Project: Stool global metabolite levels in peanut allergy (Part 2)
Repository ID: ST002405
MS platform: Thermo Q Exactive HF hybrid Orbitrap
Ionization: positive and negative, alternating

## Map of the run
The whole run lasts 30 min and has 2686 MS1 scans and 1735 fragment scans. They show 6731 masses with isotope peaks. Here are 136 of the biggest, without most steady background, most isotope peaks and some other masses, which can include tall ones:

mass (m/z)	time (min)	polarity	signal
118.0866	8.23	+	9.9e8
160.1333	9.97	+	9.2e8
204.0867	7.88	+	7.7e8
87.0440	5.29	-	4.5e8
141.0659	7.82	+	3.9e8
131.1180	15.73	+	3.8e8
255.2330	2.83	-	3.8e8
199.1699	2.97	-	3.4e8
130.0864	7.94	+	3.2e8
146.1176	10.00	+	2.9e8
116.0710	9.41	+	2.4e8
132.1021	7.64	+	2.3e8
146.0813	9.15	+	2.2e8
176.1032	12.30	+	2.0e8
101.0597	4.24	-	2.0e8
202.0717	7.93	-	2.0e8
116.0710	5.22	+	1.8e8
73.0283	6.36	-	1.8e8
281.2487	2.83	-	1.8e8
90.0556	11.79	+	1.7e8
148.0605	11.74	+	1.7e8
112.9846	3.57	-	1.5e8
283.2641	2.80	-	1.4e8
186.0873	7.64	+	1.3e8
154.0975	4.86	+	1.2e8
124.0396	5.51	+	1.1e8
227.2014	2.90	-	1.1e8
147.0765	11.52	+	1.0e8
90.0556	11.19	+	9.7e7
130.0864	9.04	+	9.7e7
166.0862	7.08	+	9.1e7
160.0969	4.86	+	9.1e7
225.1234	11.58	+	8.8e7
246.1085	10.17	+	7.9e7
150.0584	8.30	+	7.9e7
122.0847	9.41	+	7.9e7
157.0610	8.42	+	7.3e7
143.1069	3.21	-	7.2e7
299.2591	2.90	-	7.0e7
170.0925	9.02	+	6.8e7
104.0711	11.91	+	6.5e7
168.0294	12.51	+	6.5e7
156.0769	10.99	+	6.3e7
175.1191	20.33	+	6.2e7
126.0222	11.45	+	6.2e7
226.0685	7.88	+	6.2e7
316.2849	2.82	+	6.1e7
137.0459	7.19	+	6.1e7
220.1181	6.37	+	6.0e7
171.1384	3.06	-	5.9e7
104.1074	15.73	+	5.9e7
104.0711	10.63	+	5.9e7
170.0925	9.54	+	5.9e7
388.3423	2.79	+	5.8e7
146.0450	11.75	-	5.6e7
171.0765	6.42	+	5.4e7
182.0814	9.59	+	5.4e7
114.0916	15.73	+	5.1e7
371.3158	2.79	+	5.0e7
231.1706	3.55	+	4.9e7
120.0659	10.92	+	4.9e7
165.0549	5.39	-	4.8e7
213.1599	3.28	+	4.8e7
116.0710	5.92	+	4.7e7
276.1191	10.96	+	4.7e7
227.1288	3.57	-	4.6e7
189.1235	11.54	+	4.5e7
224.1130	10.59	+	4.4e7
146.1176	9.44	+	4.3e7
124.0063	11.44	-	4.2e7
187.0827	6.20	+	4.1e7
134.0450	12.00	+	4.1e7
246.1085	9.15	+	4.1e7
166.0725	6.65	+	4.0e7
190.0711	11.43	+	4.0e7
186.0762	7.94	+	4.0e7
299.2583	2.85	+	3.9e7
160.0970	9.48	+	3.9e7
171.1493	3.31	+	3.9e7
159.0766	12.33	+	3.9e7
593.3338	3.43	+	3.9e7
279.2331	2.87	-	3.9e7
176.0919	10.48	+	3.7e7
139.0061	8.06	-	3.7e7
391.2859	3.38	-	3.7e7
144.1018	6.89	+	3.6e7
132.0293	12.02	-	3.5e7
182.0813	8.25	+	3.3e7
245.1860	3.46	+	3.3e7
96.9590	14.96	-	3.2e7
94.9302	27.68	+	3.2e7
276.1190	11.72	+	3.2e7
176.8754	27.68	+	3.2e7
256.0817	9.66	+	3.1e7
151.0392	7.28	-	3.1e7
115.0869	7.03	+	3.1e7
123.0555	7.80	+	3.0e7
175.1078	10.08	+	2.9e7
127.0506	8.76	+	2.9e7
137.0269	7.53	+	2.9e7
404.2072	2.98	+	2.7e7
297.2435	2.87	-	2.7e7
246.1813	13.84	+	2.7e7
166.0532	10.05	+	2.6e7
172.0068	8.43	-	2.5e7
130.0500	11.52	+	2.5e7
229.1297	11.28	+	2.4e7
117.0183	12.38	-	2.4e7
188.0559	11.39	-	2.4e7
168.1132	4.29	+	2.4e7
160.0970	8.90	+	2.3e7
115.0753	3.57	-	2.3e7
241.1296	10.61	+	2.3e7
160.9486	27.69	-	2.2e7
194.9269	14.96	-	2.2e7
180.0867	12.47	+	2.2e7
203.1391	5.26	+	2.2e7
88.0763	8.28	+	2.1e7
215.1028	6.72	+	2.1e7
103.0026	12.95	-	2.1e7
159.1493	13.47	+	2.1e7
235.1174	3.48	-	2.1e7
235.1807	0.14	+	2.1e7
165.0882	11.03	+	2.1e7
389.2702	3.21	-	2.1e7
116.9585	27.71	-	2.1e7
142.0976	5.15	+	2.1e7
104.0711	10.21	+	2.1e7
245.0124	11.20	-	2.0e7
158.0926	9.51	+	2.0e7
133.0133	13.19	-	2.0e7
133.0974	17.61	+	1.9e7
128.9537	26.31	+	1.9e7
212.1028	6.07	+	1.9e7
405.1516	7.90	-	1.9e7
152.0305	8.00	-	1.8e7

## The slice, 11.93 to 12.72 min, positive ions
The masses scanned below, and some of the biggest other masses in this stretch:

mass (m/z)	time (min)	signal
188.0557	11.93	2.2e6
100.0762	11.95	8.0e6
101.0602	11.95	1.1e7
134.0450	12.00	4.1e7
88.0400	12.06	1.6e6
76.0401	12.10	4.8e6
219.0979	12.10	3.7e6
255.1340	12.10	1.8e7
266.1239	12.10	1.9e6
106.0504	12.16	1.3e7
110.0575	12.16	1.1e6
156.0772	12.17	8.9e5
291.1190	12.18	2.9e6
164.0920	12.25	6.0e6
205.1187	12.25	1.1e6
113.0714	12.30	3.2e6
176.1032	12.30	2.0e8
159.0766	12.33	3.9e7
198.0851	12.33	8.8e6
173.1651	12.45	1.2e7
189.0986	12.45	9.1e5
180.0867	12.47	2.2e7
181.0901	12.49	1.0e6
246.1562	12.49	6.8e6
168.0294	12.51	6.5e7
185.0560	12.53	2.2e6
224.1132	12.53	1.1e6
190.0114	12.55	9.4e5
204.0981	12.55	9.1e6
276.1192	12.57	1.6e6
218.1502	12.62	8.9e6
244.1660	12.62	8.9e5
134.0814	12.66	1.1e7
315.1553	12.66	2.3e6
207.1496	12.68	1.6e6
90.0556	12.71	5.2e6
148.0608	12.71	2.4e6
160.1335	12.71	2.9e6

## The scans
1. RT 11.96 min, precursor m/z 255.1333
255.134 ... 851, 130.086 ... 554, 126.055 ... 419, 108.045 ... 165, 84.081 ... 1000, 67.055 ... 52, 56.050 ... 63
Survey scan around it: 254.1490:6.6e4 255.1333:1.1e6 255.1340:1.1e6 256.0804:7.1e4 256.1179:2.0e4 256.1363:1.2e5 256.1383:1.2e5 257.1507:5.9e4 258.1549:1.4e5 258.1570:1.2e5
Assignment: Likely formula C12H18N2O4 ([M+H]+, ion C12H19N2O4+). (p = 0.73). Likely class: Carboxylic acids and derivatives.
Ranked candidates:
12% NC(CCCC[n+]1cc(O)cc(CO)c1)C(=O)O as [M]+
10% Pyridosine, Cc1cc(=O)c(O)cn1CCCCC(N)C(=O)O as [M+H]+
4% Cc1c(O)c(=O)ccn1CCCCC(N)C(=O)O as [M+H]+
74% something else
Peak assignments:
255.134 C12H19N2O4+ precursor
130.086 C6H12NO2+ (loss of C6H7NO2)
126.055 C6H8NO2+ (loss of C6H11NO2)
108.045 C6H6NO+ (loss of C6H13NO3)
84.081 C5H10N+ (loss of C7H9NO4)
67.055 C5H7+ (loss of C7H12N2O4)
56.050 C3H6N+ (loss of C9H13NO4)

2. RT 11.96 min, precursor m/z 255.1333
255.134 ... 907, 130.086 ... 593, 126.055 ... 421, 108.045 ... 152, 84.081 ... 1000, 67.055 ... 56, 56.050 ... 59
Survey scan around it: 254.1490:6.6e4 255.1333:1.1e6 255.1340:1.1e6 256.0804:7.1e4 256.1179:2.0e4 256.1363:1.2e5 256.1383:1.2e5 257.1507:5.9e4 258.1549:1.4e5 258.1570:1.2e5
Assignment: Likely formula C12H18N2O4 ([M+H]+, ion C12H19N2O4+). (p = 0.73). Likely class: Carboxylic acids and derivatives.
Ranked candidates:
12% NC(CCCC[n+]1cc(O)cc(CO)c1)C(=O)O as [M]+
10% Pyridosine, Cc1cc(=O)c(O)cn1CCCCC(N)C(=O)O as [M+H]+
4% Cc1c(O)c(=O)ccn1CCCCC(N)C(=O)O as [M+H]+
74% something else
Peak assignments:
255.134 C12H19N2O4+ precursor
130.086 C6H12NO2+ (loss of C6H7NO2)
126.055 C6H8NO2+ (loss of C6H11NO2)
108.045 C6H6NO+ (loss of C6H13NO3)
84.081 C5H10N+ (loss of C7H9NO4)
67.055 C5H7+ (loss of C7H12N2O4)
56.050 C3H6N+ (loss of C9H13NO4)

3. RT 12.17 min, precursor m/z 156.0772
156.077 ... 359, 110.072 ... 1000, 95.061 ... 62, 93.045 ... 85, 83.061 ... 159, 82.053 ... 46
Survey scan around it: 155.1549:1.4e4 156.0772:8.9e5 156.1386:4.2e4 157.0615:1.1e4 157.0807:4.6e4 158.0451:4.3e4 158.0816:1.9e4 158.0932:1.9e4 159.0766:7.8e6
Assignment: Level 2: histidine | C6H9N3O2 | [M+H]+ | NC(Cc1cnc[nH]1)C(=O)O. Compound class: Organic acids and derivatives / Carboxylic acids and derivatives.
Peak assignments:
156.077 C6H10N3O2+ precursor
110.072 C5H8N3+ histidine immonium
95.061 C5H7N2+ (loss of CH3NO2)
93.045 C5H5N2+ (loss of CH5NO2)
83.061 C4H7N2+ (*Cc1cnc[nH]1)

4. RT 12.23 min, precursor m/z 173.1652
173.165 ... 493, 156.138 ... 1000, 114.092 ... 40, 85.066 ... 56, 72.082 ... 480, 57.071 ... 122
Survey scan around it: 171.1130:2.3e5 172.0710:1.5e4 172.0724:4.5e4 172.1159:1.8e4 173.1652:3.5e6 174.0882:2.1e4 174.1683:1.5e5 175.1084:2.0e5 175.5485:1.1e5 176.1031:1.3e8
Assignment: Likely formula C9H20N2O ([M+H]+, ion C9H21N2O+). (p = 0.99). Likely class: Carboximidic acids and derivatives.
Peak assignments:
173.165 C9H21N2O+ precursor
156.138 C9H18NO+ (loss of NH3)
114.092 C6H12NO+ (loss of C3H9N)
85.066 C5H9O+ (loss of C4H12N2)
72.082 C4H10N+ (loss of C5H11NO)
57.071 C4H9+ (loss of C5H12N2O)

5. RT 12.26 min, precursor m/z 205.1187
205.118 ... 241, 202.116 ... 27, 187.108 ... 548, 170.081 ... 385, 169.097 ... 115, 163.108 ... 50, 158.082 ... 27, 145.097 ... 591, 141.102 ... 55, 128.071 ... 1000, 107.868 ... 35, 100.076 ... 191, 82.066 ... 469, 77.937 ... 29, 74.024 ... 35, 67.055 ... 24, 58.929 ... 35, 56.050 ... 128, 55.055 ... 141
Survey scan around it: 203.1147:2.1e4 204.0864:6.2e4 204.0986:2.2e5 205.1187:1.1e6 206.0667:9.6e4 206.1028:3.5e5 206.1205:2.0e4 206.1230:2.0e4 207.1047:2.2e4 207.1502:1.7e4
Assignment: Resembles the [M+H]+ spectrum of 2,6-diaminopimelic acid (NC(CCCC(N)C(=O)O)C(=O)O, m/z 191.1026); the precursor differs by +CH2. (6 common, 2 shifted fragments) Likely C8H16N2O4, observed as [M+H]+. The scaffold is a hypothesis.
Peak assignments:
205.118 C8H17N2O4+ precursor
187.108 C8H15N2O3+ (loss of H2O)
170.081 C8H12NO3+ (loss of H2O + NH3)
145.097 C6H13N2O2+ (loss of C2H4O2)
128.071 C6H10NO2+ (loss of C2H7NO2)
100.076 C5H10NO+ (loss of C3H7NO3)
82.066 C5H8N+ (loss of C3H9NO4)
67.055 C5H7+ (loss of C3H10N2O4)
56.050 C3H6N+ (loss of C5H11NO4)
55.055 C4H7+ (loss of C4H10N2O4)

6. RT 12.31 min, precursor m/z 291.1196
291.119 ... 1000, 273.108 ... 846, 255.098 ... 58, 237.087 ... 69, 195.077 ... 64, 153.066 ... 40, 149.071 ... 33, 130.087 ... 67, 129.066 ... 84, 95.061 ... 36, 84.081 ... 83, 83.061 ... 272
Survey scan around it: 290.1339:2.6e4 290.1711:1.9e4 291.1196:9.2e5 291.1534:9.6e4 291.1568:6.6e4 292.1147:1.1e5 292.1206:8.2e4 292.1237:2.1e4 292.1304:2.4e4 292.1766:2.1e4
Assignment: Likely formula C11H18N2O7 ([M+H]+, ion C11H19N2O7+). (p = 0.82).
Peak assignments:
291.119 C11H19N2O7+ precursor
273.108 C11H17N2O6+ (loss of H2O)
255.098 C11H15N2O5+ (loss of 2 H2O)
237.087 C11H13N2O4+ (loss of 3 H2O)
195.077 C9H11N2O3+
153.066 C7H9N2O2+ (loss of C4H10O5)
130.087 C6H12NO2+ (loss of C5H7NO5)
129.066 C5H9N2O2+ (loss of C6H10O5)
95.061 C5H7N2+ (loss of C6H12O7)
84.081 C5H10N+
83.061 C4H7N2+

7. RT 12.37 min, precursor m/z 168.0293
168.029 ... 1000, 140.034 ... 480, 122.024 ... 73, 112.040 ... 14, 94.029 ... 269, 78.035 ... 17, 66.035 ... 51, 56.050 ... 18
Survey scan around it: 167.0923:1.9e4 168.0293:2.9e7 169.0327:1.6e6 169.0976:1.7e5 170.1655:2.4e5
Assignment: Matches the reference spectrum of 2,6-Pyridinedicarboxylic acid. Formula C7H5NO4, ion [M+H]+, structure O=C(O)c1cccc(C(=O)O)n1. (Organoheterocyclic compounds > Pyridines and derivatives).
Peak assignments:
168.029 C7H6NO4+ precursor
140.034 C6H6NO3+ (loss of CO)
122.024 C6H4NO2+ (loss of CH2O2)
112.040 C5H6NO2+ (loss of C2O2)
94.029 C5H4NO+ (loss of C2H2O3)
78.035 C5H4N+ (loss of C2H2O4)
66.035 C4H4N+ (loss of C3H2O4)

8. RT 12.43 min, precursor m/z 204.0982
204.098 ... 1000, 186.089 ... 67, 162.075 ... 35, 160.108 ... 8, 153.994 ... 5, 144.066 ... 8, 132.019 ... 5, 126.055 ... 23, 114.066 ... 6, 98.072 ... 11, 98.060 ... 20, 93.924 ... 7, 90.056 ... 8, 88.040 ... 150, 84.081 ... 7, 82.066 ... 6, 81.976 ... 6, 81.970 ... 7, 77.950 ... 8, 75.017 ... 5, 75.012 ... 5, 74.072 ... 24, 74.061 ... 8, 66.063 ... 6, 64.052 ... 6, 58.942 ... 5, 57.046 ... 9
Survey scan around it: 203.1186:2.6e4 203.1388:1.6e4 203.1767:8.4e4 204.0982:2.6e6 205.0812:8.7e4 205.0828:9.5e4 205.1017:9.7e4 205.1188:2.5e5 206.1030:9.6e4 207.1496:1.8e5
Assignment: Likely formula C7H13N3O4 ([M+H]+, ion C7H14N3O4+). (p = 0.80). Likely class: Carboxylic acids and derivatives.
Ranked candidates for C7H13N3O4 [M+H]+:
18% CN(C(=N)N)C(CCC(=O)O)C(=O)O (in silico)
82% something else
Peak assignments:
204.098 C7H14N3O4+ precursor
162.075 C6H12NO4+ (loss of CH2N2)
160.108 C6H14N3O2+ (loss of CO2)
144.066 C6H10NO3+ (loss of CH4N2O)
126.055 C6H8NO2+ (loss of CH6N2O2)
114.066 C4H8N3O+ (loss of C3H6O3)
98.072 C4H8N3+ (loss of C3H6O4)
98.060 C5H8NO+ (loss of C2H6N2O3)
90.056 C3H8NO2+ (loss of C4H6N2O2)
88.040 C3H6NO2+ (loss of C4H8N2O2)
84.081 C5H10N+ (loss of C2H4N2O4)
74.061 C3H8NO+ (loss of C4H6N2O3)
57.046 C2H5N2+ (loss of C5H9NO4)

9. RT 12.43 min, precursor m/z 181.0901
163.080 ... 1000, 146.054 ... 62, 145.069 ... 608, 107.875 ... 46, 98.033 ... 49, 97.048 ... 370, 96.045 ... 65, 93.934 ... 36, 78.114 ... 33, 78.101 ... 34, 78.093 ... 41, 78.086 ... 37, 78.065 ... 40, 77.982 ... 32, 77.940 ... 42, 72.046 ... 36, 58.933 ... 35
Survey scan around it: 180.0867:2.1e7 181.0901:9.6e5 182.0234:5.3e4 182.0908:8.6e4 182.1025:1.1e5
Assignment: Precursor loses H2O to 163.080, 2 H2O to 145.069. Formula: undetermined. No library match.

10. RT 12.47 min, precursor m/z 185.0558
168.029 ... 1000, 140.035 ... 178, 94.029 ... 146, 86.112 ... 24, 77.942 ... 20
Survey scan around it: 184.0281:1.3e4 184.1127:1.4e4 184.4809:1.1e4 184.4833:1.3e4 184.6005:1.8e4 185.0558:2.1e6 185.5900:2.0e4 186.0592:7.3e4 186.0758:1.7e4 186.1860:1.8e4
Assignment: Elutes with scan 7, and together they fit one molecule, C7H5NO4, as [M+H]+ there and [M+NH4]+ here. That would make the ion C7H9N2O4+.
Peak assignments:
168.029 C7H6NO4+ (loss of NH3)
140.035 C6H6NO3+ (loss of CH3NO)
94.029 C5H4NO+ (loss of C2H5NO3)

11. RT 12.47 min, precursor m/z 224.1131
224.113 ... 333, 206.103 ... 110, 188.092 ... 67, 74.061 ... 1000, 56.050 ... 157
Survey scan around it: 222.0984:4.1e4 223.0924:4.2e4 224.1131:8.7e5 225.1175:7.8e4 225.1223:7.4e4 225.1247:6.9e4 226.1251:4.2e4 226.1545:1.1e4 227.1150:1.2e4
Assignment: Best ion formula, uncertain: C8H18NO6+. This spectrum alone may not be enough to confirm it. (p = 0.61).
Peak assignments:
224.113 C8H18NO6+ precursor
206.103 C8H16NO5+ (loss of H2O)
188.092 C8H14NO4+ (loss of 2 H2O)
74.061 C3H8NO+ (loss of C5H10O5)
56.050 C3H6N+ (loss of C5H12O6)

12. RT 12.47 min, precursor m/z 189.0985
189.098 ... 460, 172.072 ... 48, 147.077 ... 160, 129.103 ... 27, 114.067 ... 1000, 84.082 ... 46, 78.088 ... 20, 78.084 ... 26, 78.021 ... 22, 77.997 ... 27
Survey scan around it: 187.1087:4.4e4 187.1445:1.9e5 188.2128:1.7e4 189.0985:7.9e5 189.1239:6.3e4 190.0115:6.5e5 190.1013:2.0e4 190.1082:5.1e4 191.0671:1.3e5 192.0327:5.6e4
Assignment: Likely formula C6H12N4O3 ([M+H]+, ion C6H13N4O3+). (p = 0.97). Likely class: Carboxylic acids and derivatives.
Ranked candidates for C6H12N4O3 [M+H]+:
19% 2-[[2-[carbamimidoyl(methyl)amino]acetyl]amino]acetic acid, CN(CC(=O)NCC(=O)O)C(=N)N (in silico)
81% something else
Peak assignments:
189.098 C6H13N4O3+ precursor
172.072 C6H10N3O3+ (loss of NH3)
147.077 C5H11N2O3+ (loss of CH2N2)
114.067 C4H8N3O+ (loss of C2H5NO2)
84.082 C5H10N+ (loss of CH3N3O3)

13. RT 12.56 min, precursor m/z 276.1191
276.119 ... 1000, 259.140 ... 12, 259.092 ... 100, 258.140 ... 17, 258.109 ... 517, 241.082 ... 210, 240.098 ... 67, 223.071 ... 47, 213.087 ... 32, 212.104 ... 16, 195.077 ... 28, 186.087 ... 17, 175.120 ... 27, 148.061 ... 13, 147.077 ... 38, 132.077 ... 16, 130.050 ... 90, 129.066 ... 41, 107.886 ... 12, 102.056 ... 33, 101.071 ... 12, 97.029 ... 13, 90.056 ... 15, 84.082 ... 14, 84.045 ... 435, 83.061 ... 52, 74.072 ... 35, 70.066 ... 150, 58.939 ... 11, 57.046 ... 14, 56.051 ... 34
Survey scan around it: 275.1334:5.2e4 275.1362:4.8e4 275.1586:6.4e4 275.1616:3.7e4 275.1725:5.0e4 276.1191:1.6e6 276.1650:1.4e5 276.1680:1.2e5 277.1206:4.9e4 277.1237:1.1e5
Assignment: Tentatively Gln-Glu, NC(=O)CCC(N)C(=O)NC(CCC(=O)O)C(=O)O or a related isomer (C10H17N3O6, [M+H]+). (p = 0.52). Likely class: Carboxylic acids and derivatives.
Peak assignments:
276.119 C10H18N3O6+ precursor
259.092 C10H15N2O6+ (loss of NH3)
258.109 C10H16N3O5+ (loss of H2O)
241.082 C10H13N2O5+ (loss of H2O + NH3)
240.098 C10H14N3O4+ (loss of 2 H2O)
223.071 C10H11N2O4+ (loss of 2 H2O + NH3)
213.087 C9H13N2O4+ (loss of CH5NO2)
195.077 C9H11N2O3+
147.077 C5H11N2O3+ (loss of C5H7NO3)
130.050 C5H8NO3+ (loss of C5H10N2O3)
129.066 C5H9N2O2+ (loss of C5H9NO4)
102.056 C4H8NO2+ (loss of C6H10N2O4)
84.045 C4H6NO+ (loss of C6H12N2O5)
83.061 C4H7N2+ (loss of C6H11NO6)
70.066 C4H8N+
56.051 C3H6N+

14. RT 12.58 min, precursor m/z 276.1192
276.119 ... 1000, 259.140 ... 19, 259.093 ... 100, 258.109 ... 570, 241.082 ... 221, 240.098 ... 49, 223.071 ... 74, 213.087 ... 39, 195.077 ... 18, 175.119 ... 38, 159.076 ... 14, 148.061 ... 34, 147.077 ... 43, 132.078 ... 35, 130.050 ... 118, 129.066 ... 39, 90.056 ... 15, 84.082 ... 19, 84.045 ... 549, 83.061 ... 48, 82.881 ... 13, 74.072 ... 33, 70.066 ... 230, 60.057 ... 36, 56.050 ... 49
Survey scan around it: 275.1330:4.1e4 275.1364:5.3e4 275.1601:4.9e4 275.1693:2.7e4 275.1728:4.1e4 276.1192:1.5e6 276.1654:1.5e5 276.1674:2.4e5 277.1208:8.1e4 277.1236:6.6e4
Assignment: Tentatively Gln-Glu, NC(=O)CCC(N)C(=O)NC(CCC(=O)O)C(=O)O or a related isomer (C10H17N3O6, [M+H]+). (p = 0.51). Likely class: Carboxylic acids and derivatives.
Peak assignments:
276.119 C10H18N3O6+ precursor
259.093 C10H15N2O6+ (loss of NH3)
258.109 C10H16N3O5+ (loss of H2O)
241.082 C10H13N2O5+ (loss of H2O + NH3)
240.098 C10H14N3O4+ (loss of 2 H2O)
223.071 C10H11N2O4+ (loss of 2 H2O + NH3)
213.087 C9H13N2O4+ (loss of CH5NO2)
148.061 C5H10NO4+ (loss of C5H8N2O2)
147.077 C5H11N2O3+ (loss of C5H7NO3)
132.078 C4H10N3O2+ (loss of C6H8O4)
130.050 C5H8NO3+ (loss of C5H10N2O3)
129.066 C5H9N2O2+ (loss of C5H9NO4)
84.045 C4H6NO+ (loss of C6H12N2O5)
83.061 C4H7N2+ (loss of C6H11NO6)
70.066 C4H8N+
56.050 C3H6N+

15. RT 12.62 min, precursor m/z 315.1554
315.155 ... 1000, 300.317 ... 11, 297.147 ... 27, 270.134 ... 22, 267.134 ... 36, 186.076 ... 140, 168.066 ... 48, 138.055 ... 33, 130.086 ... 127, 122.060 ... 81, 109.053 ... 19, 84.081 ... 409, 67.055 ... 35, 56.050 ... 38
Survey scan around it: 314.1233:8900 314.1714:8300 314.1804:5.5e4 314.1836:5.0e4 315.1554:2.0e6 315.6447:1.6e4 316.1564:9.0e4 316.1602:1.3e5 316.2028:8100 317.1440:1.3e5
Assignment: The ion is C14H23N2O6+. (p = 0.98). Likely class: Carboxylic acids and derivatives.
Peak assignments:
315.155 C14H23N2O6+ precursor
270.134 C13H20NO5+ (loss of CH3NO)
267.134 C13H19N2O4+ (loss of CH4O2)
186.076 C8H12NO4+ (loss of C6H11NO2)
168.066 C8H10NO3+ (loss of C6H13NO3)
138.055 C7H8NO2+ (loss of C7H15NO4)
130.086 C6H12NO2+ (loss of C8H11NO4)
122.060 C7H8NO+ (loss of C7H15NO5)
84.081 C5H10N+
67.055 C5H7+
56.050 C3H6N+

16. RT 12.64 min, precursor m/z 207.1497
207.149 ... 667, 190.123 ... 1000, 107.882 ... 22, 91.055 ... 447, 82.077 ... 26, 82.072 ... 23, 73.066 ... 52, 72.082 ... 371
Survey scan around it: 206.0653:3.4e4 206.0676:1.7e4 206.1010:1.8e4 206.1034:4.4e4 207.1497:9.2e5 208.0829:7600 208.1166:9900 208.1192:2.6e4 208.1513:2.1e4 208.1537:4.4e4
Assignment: Likely formula C12H18N2O ([M+H]+, ion C12H19N2O+). (p = 0.98). Likely class: Benzene and substituted derivatives.
Ranked candidates for C12H18N2O [M+H]+:
22% N-(4-aminobutyl)-2-phenylacetamide, NCCCCNC(=O)Cc1ccccc1 (in silico)
78% something else
Peak assignments:
207.149 C12H19N2O+ precursor
190.123 C12H16NO+ (loss of NH3)
91.055 C7H7+ (loss of C5H12N2O)
72.082 C4H10N+ (loss of C8H9NO)

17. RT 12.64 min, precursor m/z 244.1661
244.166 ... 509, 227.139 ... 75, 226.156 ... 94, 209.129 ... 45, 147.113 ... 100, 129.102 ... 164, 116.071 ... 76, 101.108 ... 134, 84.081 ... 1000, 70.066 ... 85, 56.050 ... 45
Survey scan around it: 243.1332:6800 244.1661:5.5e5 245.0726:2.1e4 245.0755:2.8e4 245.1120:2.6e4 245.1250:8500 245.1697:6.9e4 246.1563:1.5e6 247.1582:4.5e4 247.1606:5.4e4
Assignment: Formula C11H21N3O3, ion [M+H]+. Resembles Lysylproline (NCCCCC(N)C(=O)N1CCCC1C(=O)O) but not peak for peak; possibly an isomer. Class: Carboxylic acids and derivatives.
Peak assignments:
244.166 C11H22N3O3+ precursor
227.139 C11H19N2O3+ (loss of NH3)
226.156 C11H20N3O2+ (loss of H2O)
209.129 C11H17N2O2+ (loss of H2O + NH3)
147.113 C6H15N2O2+ (loss of C5H7NO)
129.102 C6H13N2O+ (loss of C5H9NO2)
116.071 C5H10NO2+ (loss of C6H12N2O)
101.108 C5H13N2+ (loss of C6H9NO3)
84.081 C5H10N+ (loss of C6H12N2O3)
70.066 C4H8N+ (loss of C7H14N2O3)
56.050 C3H6N+ (loss of C8H16N2O3)

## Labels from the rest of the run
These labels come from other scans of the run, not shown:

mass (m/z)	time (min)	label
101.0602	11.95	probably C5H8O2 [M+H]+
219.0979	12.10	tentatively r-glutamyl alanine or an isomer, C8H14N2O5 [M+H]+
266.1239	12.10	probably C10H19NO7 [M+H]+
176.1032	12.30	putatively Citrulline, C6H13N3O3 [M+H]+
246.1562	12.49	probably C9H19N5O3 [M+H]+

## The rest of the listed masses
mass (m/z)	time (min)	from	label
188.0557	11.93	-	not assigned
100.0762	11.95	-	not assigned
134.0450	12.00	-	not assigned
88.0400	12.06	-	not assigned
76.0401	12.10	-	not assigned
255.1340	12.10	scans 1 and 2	probably C12H18N2O4 [M+H]+
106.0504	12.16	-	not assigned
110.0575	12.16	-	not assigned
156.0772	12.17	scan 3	putatively histidine, C6H9N3O2 [M+H]+
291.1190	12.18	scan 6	probably C11H18N2O7 [M+H]+
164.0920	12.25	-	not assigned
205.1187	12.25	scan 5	probably C8H16N2O4 [M+H]+
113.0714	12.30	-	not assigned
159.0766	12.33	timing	probably [M+H-NH3]+ of the molecule that gives 176.1032 (putatively Citrulline)
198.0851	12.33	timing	probably [M+Na]+ of the molecule that gives 176.1032 (putatively Citrulline)
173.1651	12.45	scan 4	probably C9H20N2O [M+H]+
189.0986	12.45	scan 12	probably C6H12N4O3 [M+H]+
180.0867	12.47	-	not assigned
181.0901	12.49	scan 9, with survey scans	probably an isotope peak of 180.0867
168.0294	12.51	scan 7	putatively 2,6-Pyridinedicarboxylic acid, C7H5NO4 [M+H]+
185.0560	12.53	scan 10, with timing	probably [M+NH4]+ of the molecule that gives 168.0294 (putatively 2,6-Pyridinedicarboxylic acid)
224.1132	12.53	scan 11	tentatively C8H18NO6+
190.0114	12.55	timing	probably [M+Na]+ of the molecule that gives 168.0294 (putatively 2,6-Pyridinedicarboxylic acid)
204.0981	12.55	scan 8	probably C7H13N3O4 [M+H]+
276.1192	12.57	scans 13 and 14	tentatively Gln-Glu or an isomer, C10H17N3O6 [M+H]+
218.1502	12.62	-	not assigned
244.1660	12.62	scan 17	tentatively Lysylproline or an isomer, C11H21N3O3 [M+H]+
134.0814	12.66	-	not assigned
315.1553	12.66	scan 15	C14H23N2O6+
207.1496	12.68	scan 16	probably C12H18N2O [M+H]+
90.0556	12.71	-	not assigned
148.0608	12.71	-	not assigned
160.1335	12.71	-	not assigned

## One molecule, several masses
- At 12.30 min, 3 masses probably come from one molecule, putatively Citrulline (C6H13N3O3): 176.1032 [M+H]+, 198.0851 [M+Na]+ and 159.0766 [M+H-NH3]+.
- At 12.51 min, 3 masses probably come from one molecule, putatively 2,6-Pyridinedicarboxylic acid (C7H5NO4): 168.0294 [M+H]+, 190.0114 [M+Na]+ and 185.0560 [M+NH4]+.